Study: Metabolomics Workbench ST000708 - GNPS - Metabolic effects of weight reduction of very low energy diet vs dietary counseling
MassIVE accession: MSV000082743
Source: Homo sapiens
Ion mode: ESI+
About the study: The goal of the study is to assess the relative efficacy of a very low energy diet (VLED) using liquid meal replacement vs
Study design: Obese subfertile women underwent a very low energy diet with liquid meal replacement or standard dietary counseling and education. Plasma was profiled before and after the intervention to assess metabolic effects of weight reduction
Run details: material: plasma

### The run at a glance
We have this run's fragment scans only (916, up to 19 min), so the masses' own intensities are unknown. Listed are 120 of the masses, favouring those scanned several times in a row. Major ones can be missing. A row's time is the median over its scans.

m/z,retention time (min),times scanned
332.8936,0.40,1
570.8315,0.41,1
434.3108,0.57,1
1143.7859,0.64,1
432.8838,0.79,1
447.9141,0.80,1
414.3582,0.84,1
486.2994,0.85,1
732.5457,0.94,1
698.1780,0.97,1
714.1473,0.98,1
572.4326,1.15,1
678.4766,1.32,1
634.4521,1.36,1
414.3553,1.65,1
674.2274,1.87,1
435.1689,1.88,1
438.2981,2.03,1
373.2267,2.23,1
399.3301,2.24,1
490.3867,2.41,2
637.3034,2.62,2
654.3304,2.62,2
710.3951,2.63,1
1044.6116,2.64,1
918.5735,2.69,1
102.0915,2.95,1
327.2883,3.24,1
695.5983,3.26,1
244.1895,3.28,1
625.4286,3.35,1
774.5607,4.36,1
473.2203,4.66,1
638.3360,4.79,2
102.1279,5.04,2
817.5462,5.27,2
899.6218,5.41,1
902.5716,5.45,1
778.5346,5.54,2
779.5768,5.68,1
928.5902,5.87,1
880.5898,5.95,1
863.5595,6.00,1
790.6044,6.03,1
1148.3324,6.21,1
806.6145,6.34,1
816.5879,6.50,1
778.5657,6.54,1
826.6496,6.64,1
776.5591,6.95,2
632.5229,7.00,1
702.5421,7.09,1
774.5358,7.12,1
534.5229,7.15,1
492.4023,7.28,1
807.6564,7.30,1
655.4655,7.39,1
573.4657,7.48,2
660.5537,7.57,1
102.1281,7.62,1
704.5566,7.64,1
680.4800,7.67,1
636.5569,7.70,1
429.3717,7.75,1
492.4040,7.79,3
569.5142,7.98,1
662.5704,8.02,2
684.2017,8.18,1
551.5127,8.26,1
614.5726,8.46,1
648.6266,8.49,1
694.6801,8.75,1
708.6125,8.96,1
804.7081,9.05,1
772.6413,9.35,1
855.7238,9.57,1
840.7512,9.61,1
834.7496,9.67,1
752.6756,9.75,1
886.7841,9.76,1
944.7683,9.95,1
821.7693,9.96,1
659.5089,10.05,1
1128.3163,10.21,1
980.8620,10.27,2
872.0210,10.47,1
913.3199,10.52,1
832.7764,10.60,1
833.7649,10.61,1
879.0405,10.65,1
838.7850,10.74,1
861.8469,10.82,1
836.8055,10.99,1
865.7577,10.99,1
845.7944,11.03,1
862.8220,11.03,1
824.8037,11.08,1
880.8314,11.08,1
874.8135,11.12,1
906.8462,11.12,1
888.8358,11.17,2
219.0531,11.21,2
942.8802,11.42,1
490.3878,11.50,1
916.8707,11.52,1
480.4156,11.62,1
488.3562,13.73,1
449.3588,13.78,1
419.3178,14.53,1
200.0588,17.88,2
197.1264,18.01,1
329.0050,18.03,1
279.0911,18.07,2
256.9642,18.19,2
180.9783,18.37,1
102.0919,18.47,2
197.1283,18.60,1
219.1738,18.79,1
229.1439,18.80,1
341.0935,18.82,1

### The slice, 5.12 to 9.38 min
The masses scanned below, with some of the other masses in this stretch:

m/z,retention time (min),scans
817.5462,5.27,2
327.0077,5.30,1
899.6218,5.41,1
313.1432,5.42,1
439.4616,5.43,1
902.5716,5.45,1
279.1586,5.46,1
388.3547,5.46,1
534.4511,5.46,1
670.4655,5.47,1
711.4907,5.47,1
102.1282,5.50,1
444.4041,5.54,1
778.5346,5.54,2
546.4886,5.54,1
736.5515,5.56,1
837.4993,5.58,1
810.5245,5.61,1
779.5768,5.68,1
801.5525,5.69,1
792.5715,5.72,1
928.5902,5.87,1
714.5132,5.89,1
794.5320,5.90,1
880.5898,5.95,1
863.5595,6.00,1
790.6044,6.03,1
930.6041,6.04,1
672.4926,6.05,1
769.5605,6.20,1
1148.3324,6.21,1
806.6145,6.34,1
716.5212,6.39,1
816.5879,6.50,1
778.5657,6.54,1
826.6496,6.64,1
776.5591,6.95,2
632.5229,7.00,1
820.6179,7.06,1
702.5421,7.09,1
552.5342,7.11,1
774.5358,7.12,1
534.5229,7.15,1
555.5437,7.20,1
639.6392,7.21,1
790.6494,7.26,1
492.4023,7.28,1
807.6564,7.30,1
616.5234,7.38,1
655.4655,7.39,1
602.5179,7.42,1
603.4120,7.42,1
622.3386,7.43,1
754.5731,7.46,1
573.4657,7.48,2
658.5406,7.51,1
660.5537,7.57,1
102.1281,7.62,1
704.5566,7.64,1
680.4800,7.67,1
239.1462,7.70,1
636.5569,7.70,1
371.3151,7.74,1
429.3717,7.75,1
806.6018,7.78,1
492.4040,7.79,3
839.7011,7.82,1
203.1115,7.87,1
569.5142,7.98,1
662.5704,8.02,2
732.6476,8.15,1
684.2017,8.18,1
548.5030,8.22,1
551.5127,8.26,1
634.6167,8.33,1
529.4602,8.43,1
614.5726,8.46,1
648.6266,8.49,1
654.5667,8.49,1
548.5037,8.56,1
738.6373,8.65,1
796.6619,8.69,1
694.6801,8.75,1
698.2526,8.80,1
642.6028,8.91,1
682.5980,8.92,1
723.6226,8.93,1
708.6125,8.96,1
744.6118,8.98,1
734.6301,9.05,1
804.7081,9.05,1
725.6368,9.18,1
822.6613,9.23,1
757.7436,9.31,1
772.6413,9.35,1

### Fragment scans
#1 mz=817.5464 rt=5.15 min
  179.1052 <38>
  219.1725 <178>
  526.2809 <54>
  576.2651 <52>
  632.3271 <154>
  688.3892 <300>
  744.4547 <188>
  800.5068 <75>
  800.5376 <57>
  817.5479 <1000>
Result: Tentative composition C48H73N4O7+. This scan alone may not settle the call.

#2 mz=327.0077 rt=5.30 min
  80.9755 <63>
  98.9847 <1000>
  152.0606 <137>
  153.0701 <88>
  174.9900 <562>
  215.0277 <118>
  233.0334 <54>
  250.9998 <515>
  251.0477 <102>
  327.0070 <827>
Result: Composition C9H19Cl3O4P+; not identified further. This scan alone may not settle the call.

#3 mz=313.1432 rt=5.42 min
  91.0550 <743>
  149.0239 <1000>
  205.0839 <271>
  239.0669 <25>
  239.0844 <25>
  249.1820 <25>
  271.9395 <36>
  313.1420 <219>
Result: Likely Benzyl butyl phthalate, CCCCOC(=O)c1ccccc1C(=O)OCc1ccccc1 or a close isomer (C19H20O4, [M+H]+). Class: Benzene and substituted derivatives. This scan alone may not settle the call.
Peaks: 91.0550 C7H7+; 149.0239 C8H5O3+; 313.1420 precursor

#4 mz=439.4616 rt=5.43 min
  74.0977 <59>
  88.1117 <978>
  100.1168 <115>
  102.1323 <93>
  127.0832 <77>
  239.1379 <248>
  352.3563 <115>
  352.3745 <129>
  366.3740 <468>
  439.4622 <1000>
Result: Tentative composition C28H59N2O+.
Peaks: 88.1117 C5H14N+; 352.3563 C23H46NO+ loss of C5H13N; 366.3740 C24H48NO+ loss of C4H11N; 439.4622 precursor
Candidates for C28H58N2O [M+H]+, with the chance of each: 16% N-[2-(diethylamino)ethyl]docosanamide, CCCCCCCCCCCCCCCCCCCCCC(=O)NCCN(CC)CC; 84% other

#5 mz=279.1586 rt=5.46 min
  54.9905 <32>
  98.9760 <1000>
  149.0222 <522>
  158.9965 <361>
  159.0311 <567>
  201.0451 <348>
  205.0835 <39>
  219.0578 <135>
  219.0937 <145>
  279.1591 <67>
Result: Likely calcium adduct ion: CaC10H27N2O4+.

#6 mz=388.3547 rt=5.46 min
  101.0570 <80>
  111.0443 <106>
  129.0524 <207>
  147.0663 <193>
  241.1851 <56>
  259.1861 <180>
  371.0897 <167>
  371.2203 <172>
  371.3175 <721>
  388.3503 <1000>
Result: Low-mass fragments fit 147.0663 C7H7N4+, 111.0443 C6H7O2+. No formula scored well. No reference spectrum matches.

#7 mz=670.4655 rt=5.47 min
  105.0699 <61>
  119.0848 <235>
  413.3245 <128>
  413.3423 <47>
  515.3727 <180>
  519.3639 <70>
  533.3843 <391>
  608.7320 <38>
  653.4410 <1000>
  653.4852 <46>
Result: Ion C40H64NO7+, likely [M+NH4]+ of C40H60O7; structure open.
Peaks: 105.0699 C8H9+; 119.0848 C9H11+; 413.3245 C24H45O5+; 413.3423 C28H45O2+; 515.3727 C32H51O5+; 533.3843 C32H53O6+; 653.4410 C40H61O7+ loss of NH3

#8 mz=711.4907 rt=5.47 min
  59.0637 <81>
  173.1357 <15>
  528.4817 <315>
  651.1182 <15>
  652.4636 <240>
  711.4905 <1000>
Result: Tentative composition C42H67N2O7+. This ion alone may not settle the call.

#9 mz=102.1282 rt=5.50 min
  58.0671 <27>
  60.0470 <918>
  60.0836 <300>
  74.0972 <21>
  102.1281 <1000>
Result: Tentative composition C6H16N+. Much of the strong signal is not assigned to this ion.

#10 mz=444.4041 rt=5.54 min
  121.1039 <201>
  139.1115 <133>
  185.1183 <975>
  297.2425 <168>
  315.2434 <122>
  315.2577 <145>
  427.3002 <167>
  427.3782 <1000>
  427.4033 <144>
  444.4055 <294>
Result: Tentative composition C26H54NO4+. This ion alone may not settle the call.

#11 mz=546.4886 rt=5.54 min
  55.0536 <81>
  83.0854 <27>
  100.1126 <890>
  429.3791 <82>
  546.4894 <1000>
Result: Formula candidates: C35H64NO3+ 0.66. If right, neutral C35H63NO3, [M+H]+. If C35H64NO3+: fragments: 100.1126 C6H14N+, 55.0536 C4H7+. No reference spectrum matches.

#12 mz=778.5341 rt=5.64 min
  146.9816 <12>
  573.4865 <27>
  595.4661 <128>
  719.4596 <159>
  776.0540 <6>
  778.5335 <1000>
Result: Tentative composition C42H78NNaO8P+.
Peaks: 146.9816 C2H5NaO4P+; 719.4596 C39H69NaO8P+ loss of C3H9N; 778.5335 precursor

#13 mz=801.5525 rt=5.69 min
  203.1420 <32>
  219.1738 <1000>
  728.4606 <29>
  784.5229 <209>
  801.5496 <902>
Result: [M+NH4]+ of C48H69N3O6; best candidate, uncertain: Irganox 3114, CC(C)(C)c1cc(Cn2c(=O)n(Cc3cc(C(C)(C)C)c(O)c(C(C)(C)C)c3)c(=O)n(Cc3cc(C(C)(C)C)c(O)c(C(C)(C)C)c3)c2=O)cc(C(C)(C)C)c1O. Class: Benzene and substituted derivatives.
Peaks: 219.1738 C15H23O+; 784.5229 C48H70N3O6+ loss of NH3; 801.5496 precursor
Candidates for C48H69N3O6 [M+NH4]+, with the chance of each: 66% Irganox 3114, CC(C)(C)c1cc(Cn2c(=O)n(Cc3cc(C(C)(C)C)c(O)c(C(C)(C)C)c3)c(=O)n(Cc3cc(C(C)(C)C)c(O)c(C(C)(C)C)c3)c2=O)cc(C(C)(C)C)c1O; 34% other

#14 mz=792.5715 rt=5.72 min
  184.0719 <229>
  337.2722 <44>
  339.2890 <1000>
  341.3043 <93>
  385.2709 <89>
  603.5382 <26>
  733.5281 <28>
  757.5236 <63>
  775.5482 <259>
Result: Ion C42H83NO10P+, likely [M+NH4]+ of C42H79O10P; structure open. Class: Glycerophospholipids. This scan alone may not settle the call.
Peaks: 337.2722 C21H37O3+; 339.2890 C21H39O3+; 341.3043 C21H41O3+; 385.2709 C18H42O6P+; 775.5482 C42H80O10P+ loss of NH3

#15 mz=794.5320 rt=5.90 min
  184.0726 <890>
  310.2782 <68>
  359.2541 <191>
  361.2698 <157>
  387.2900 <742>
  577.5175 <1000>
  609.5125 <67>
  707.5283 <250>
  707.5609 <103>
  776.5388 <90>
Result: Ion C44H77NO9P+, likely [M+H]+ of C44H76NO9P; structure open.
Peaks: 184.0726 C5H15NO4P+; 387.2900 C25H39O3+; 577.5175 C37H69O4+

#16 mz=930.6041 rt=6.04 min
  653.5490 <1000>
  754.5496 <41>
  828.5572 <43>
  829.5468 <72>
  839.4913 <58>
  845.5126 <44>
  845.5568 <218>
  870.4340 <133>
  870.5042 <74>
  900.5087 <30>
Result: Tentative composition C49H89NO13P+.
Peaks: 845.5126 C44H78O13P+ loss of C5H11N; 845.5568 C48H80NO9P+•

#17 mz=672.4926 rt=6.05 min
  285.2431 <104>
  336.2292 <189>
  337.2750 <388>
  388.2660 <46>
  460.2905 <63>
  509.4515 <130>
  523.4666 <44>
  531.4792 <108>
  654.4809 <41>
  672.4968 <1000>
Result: Probably PE O-32:3, C37H70NO7P, as [M+H]+.
Peaks: 285.2431 C17H33O3+; 336.2292 C16H35NO4P+; 672.4968 precursor

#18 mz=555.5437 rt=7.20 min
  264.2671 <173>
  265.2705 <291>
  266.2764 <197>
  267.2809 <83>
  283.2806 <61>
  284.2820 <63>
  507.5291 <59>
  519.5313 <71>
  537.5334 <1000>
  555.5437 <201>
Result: Losses from the precursor: H2O to 537.5334. Formula candidates: C34H71N2O3+ 0.86. If right, neutral C34H70N2O3, [M+H]+. If C34H71N2O3+: assigned product ions: 537.5334 C34H69N2O2+, 264.2671 C18H34N+. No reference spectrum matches.

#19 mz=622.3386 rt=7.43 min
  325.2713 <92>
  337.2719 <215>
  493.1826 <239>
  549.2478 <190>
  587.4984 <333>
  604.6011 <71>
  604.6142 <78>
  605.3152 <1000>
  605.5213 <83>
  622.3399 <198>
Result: [M+NH4]+ of C33H50O6P2; best candidate, uncertain: Bis (2,4-di-tert-butylphenyl) pentaerythritol diphosphite, CC(C)(C)c1ccc(OP2OCC3(CO2)COP(Oc2ccc(C(C)(C)C)cc2C(C)(C)C)OC3)c(C(C)(C)C)c1. This scan alone may not settle the call.
Peaks: 337.2719 C21H37O3+; 605.3152 C33H51O6P2+ loss of NH3; 622.3399 precursor
Candidates for C33H50O6P2 [M+NH4]+, with the chance of each: 52% Bis (2,4-di-tert-butylphenyl) pentaerythritol diphosphite, CC(C)(C)c1ccc(OP2OCC3(CO2)COP(Oc2ccc(C(C)(C)C)cc2C(C)(C)C)OC3)c(C(C)(C)C)c1; 48% other

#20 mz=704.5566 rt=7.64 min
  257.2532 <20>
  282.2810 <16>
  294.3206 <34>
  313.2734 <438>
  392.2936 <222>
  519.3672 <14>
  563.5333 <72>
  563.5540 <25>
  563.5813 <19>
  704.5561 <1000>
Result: C39H78NO7P, [M+H]+: PE O-34:1 or an isomer (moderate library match). Belongs to ether phosphatidylethanolamine.
Peaks: 313.2734 C19H37O3+; 392.2936 C20H43NO4P+; 704.5561 precursor

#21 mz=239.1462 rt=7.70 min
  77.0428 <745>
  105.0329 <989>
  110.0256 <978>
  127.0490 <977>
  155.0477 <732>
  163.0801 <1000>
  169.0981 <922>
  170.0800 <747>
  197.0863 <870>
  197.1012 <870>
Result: No formula scored well. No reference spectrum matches.

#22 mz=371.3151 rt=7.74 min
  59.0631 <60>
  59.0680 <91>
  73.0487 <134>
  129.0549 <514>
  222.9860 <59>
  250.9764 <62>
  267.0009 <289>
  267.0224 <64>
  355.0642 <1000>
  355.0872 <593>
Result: Tentative composition C22H43O4+. This scan alone may not settle the call.

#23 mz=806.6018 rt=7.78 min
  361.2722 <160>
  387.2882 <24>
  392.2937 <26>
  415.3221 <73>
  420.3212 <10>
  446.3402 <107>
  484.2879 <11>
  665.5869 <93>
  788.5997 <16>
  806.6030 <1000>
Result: Ion C47H85NO7P+, likely [M+H]+ of C47H84NO7P; structure open. Class: Glycerophospholipids.
Peaks: 361.2722 C23H37O3+; 387.2882 C25H39O3+; 420.3212 C22H47NO4P+; 446.3402 C24H49NO4P+; 665.5869 C45H77O3+; 806.6030 precursor

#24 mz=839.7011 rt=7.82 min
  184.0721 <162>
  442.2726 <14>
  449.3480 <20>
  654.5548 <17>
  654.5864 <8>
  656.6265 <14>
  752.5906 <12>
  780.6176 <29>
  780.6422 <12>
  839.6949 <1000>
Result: Composition C47H97N2NaO6P+; not identified further. Class: Sphingolipids.
Peaks: 752.5906 C42H84NNaO6P+ loss of C5H13N; 839.6949 precursor

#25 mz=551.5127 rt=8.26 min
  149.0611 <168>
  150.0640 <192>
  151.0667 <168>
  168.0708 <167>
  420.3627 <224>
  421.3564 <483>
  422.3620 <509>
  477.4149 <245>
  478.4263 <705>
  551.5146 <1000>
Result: Formula candidates: C34H67N2O3+ 0.13. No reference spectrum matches.

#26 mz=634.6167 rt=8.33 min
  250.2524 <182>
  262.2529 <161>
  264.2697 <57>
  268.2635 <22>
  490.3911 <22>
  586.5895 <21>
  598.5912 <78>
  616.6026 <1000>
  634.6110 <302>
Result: Ion C41H80NO3+, likely [M+H]+ of C41H79NO3; structure open. Class: Sphingolipids.
Peaks: 250.2524 C17H32N+; 262.2529 C18H32N+; 598.5912 C41H76NO+ loss of 2 H2O; 616.6026 C41H78NO2+ loss of H2O; 634.6110 precursor

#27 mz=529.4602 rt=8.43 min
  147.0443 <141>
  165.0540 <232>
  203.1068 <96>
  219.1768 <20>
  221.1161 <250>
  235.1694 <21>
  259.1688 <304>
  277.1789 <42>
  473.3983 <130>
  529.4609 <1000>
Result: [M+H]+ of C35H60O3; a weak lead is CCCCCCCCCCCCCCCCCCOC(=O)C=Cc1cc(C(C)(C)C)c(O)c(C(C)(C)C)c1 or something close to it.
Peaks: 147.0443 C9H7O2+; 165.0540 C9H9O3+; 203.1068 C13H15O2+; 221.1161 C13H17O3+; 235.1694 C15H23O2+; 259.1688 C17H23O2+; 277.1789 C17H25O3+; 473.3983 C31H53O3+ loss of C4H8; 529.4609 precursor

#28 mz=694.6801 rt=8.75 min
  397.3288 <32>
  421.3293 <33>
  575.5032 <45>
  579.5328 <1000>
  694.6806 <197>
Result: Reads as inorganic or metal-containing ion. This scan alone may not settle the call.

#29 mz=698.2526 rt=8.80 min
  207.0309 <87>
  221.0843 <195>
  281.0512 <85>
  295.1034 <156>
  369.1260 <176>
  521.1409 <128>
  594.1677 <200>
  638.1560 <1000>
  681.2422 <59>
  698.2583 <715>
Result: Reads as siloxane background ion. This scan alone may not settle the call.

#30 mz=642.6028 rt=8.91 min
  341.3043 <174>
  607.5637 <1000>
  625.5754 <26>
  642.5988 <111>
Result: Tentative composition C39H80NO5+.
Peaks: 341.3043 C21H41O3+; 607.5637 C39H75O4+ loss of H2O + NH3; 642.5988 precursor

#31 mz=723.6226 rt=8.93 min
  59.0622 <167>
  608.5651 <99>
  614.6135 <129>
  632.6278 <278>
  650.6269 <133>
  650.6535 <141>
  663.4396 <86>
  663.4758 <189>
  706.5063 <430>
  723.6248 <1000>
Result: Composition C43H83N2O6+; not identified further. This ion alone may not settle the call.

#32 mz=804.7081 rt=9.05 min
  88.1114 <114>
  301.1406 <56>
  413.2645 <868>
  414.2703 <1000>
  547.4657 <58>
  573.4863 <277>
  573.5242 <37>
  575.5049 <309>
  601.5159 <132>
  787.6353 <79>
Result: Tentative composition C50H94NO6+.

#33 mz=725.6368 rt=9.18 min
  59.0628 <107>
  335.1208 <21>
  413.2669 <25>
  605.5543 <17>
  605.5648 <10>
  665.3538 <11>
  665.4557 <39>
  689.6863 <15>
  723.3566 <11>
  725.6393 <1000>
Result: Tentative composition C43H85N2O6+. This ion alone may not settle the call.

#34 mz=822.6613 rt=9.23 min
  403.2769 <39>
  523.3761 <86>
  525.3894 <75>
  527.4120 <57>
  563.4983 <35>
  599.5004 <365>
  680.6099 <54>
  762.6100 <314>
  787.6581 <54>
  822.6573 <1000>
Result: Tentative composition C52H88NO6+.

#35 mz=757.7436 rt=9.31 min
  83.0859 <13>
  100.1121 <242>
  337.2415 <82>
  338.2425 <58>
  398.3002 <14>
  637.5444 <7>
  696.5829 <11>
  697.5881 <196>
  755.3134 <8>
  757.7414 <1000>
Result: Low-mass fragments fit 100.1121 C6H14N+, 83.0859 C6H11+. No formula scored well. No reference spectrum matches.

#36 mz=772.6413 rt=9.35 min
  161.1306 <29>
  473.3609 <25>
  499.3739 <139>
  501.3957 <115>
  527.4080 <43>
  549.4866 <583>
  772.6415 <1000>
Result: Tentative composition C48H86NO6+.
Peaks: 473.3609 C30H49O4+; 527.4080 C34H55O4+; 549.4866 C35H65O4+; 772.6415 precursor

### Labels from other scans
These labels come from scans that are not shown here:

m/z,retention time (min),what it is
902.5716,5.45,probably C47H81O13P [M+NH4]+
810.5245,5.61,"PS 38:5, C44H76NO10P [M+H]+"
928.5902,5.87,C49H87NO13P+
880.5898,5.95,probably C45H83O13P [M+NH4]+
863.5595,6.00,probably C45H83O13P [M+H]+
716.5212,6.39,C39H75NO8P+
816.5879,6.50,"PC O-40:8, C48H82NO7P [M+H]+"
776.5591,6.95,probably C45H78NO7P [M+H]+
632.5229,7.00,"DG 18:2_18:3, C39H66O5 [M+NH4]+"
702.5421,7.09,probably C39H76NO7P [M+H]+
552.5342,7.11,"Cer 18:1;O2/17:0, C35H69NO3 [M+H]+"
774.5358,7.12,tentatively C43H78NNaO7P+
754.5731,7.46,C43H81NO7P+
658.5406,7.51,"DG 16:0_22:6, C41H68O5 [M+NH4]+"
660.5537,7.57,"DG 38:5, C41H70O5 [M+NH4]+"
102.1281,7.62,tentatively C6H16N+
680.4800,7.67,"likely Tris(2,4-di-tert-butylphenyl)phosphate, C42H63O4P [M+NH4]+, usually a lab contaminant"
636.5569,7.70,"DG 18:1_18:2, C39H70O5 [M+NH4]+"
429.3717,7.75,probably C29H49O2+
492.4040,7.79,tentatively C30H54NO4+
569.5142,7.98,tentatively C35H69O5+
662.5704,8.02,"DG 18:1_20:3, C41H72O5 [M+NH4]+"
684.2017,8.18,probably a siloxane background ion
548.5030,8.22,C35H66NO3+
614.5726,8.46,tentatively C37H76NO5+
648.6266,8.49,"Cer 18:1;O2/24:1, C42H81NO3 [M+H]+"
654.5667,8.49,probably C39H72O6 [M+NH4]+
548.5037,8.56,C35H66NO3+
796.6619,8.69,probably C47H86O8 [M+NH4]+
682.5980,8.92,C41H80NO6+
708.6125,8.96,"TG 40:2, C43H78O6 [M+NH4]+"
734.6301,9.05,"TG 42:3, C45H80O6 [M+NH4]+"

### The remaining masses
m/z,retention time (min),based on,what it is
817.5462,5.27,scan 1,tentatively C48H73N4O7+
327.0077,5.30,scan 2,probably C9H19Cl3O4P+
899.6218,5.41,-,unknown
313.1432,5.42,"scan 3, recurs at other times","likely Benzyl butyl phthalate or an isomer, C19H20O4 [M+H]+, usually a lab contaminant (perhaps background, or a peak's tail)"
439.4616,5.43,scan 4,tentatively C28H59N2O+
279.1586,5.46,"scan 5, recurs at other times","probably a calcium adduct ion (perhaps background, or a peak's tail)"
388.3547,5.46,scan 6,unknown
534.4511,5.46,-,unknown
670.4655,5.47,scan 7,probably C40H60O7 [M+NH4]+
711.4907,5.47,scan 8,tentatively C42H67N2O7+
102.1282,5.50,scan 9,tentatively C6H16N+ (the spectrum may be mixed)
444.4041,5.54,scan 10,tentatively C26H54NO4+
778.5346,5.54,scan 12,tentatively C42H78NNaO8P+
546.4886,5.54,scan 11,unknown
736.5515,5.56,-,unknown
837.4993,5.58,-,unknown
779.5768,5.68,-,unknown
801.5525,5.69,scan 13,"tentatively Irganox 3114, C48H69N3O6 [M+NH4]+, usually a lab contaminant"
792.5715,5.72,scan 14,probably C42H79O10P [M+NH4]+
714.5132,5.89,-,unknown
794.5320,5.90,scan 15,probably C44H76NO9P [M+H]+
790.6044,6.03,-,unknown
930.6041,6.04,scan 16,tentatively C49H89NO13P+
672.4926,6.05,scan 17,"likely PE O-32:3, C37H70NO7P [M+H]+"
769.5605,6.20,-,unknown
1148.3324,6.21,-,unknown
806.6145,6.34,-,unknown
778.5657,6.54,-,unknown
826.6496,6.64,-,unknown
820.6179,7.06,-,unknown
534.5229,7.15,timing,probably [M+H-H2O]+ of the molecule that gives 552.5342 (Cer 18:1;O2/17:0)
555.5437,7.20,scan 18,unknown
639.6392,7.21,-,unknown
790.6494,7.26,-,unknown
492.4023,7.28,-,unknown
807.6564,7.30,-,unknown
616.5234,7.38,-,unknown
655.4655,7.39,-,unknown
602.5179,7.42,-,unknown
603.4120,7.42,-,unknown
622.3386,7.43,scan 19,"tentatively Bis (2,4-di-tert-butylphenyl) pentaerythritol diphosphite, C33H50O6P2 [M+NH4]+, usually a lab contaminant"
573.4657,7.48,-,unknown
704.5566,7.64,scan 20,"tentatively PE O-34:1 or an isomer, C39H78NO7P [M+H]+"
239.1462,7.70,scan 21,unknown
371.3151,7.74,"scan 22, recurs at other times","tentatively C22H43O4+ (perhaps background, or a peak's tail)"
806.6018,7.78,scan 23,probably C47H84NO7P [M+H]+
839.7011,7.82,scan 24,C47H97N2NaO6P+
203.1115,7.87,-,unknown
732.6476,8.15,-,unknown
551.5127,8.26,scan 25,unknown
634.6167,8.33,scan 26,probably C41H79NO3 [M+H]+
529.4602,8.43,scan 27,"tentatively CCCCCCCCCCCCCCCCCCOC(=O)C=Cc1cc(C(C)(C)C)c(O)c(C(C)(C)C)c1 or an isomer, C35H60O3 [M+H]+, usually a lab contaminant"
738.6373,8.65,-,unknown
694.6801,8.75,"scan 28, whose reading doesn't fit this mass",unknown
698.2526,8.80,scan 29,probably a siloxane background ion
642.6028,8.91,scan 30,tentatively C39H80NO5+
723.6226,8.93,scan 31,probably C43H83N2O6+
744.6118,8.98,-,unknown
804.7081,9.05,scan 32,tentatively C50H94NO6+
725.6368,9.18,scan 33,tentatively C43H85N2O6+
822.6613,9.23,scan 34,tentatively C52H88NO6+
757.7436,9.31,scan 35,unknown
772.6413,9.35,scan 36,tentatively C48H86NO6+

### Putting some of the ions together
- At 7.11 min, 2 masses probably come from one molecule, Cer 18:1;O2/17:0 (C35H69NO3): 552.5342 [M+H]+ and 534.5229 [M+H-H2O]+.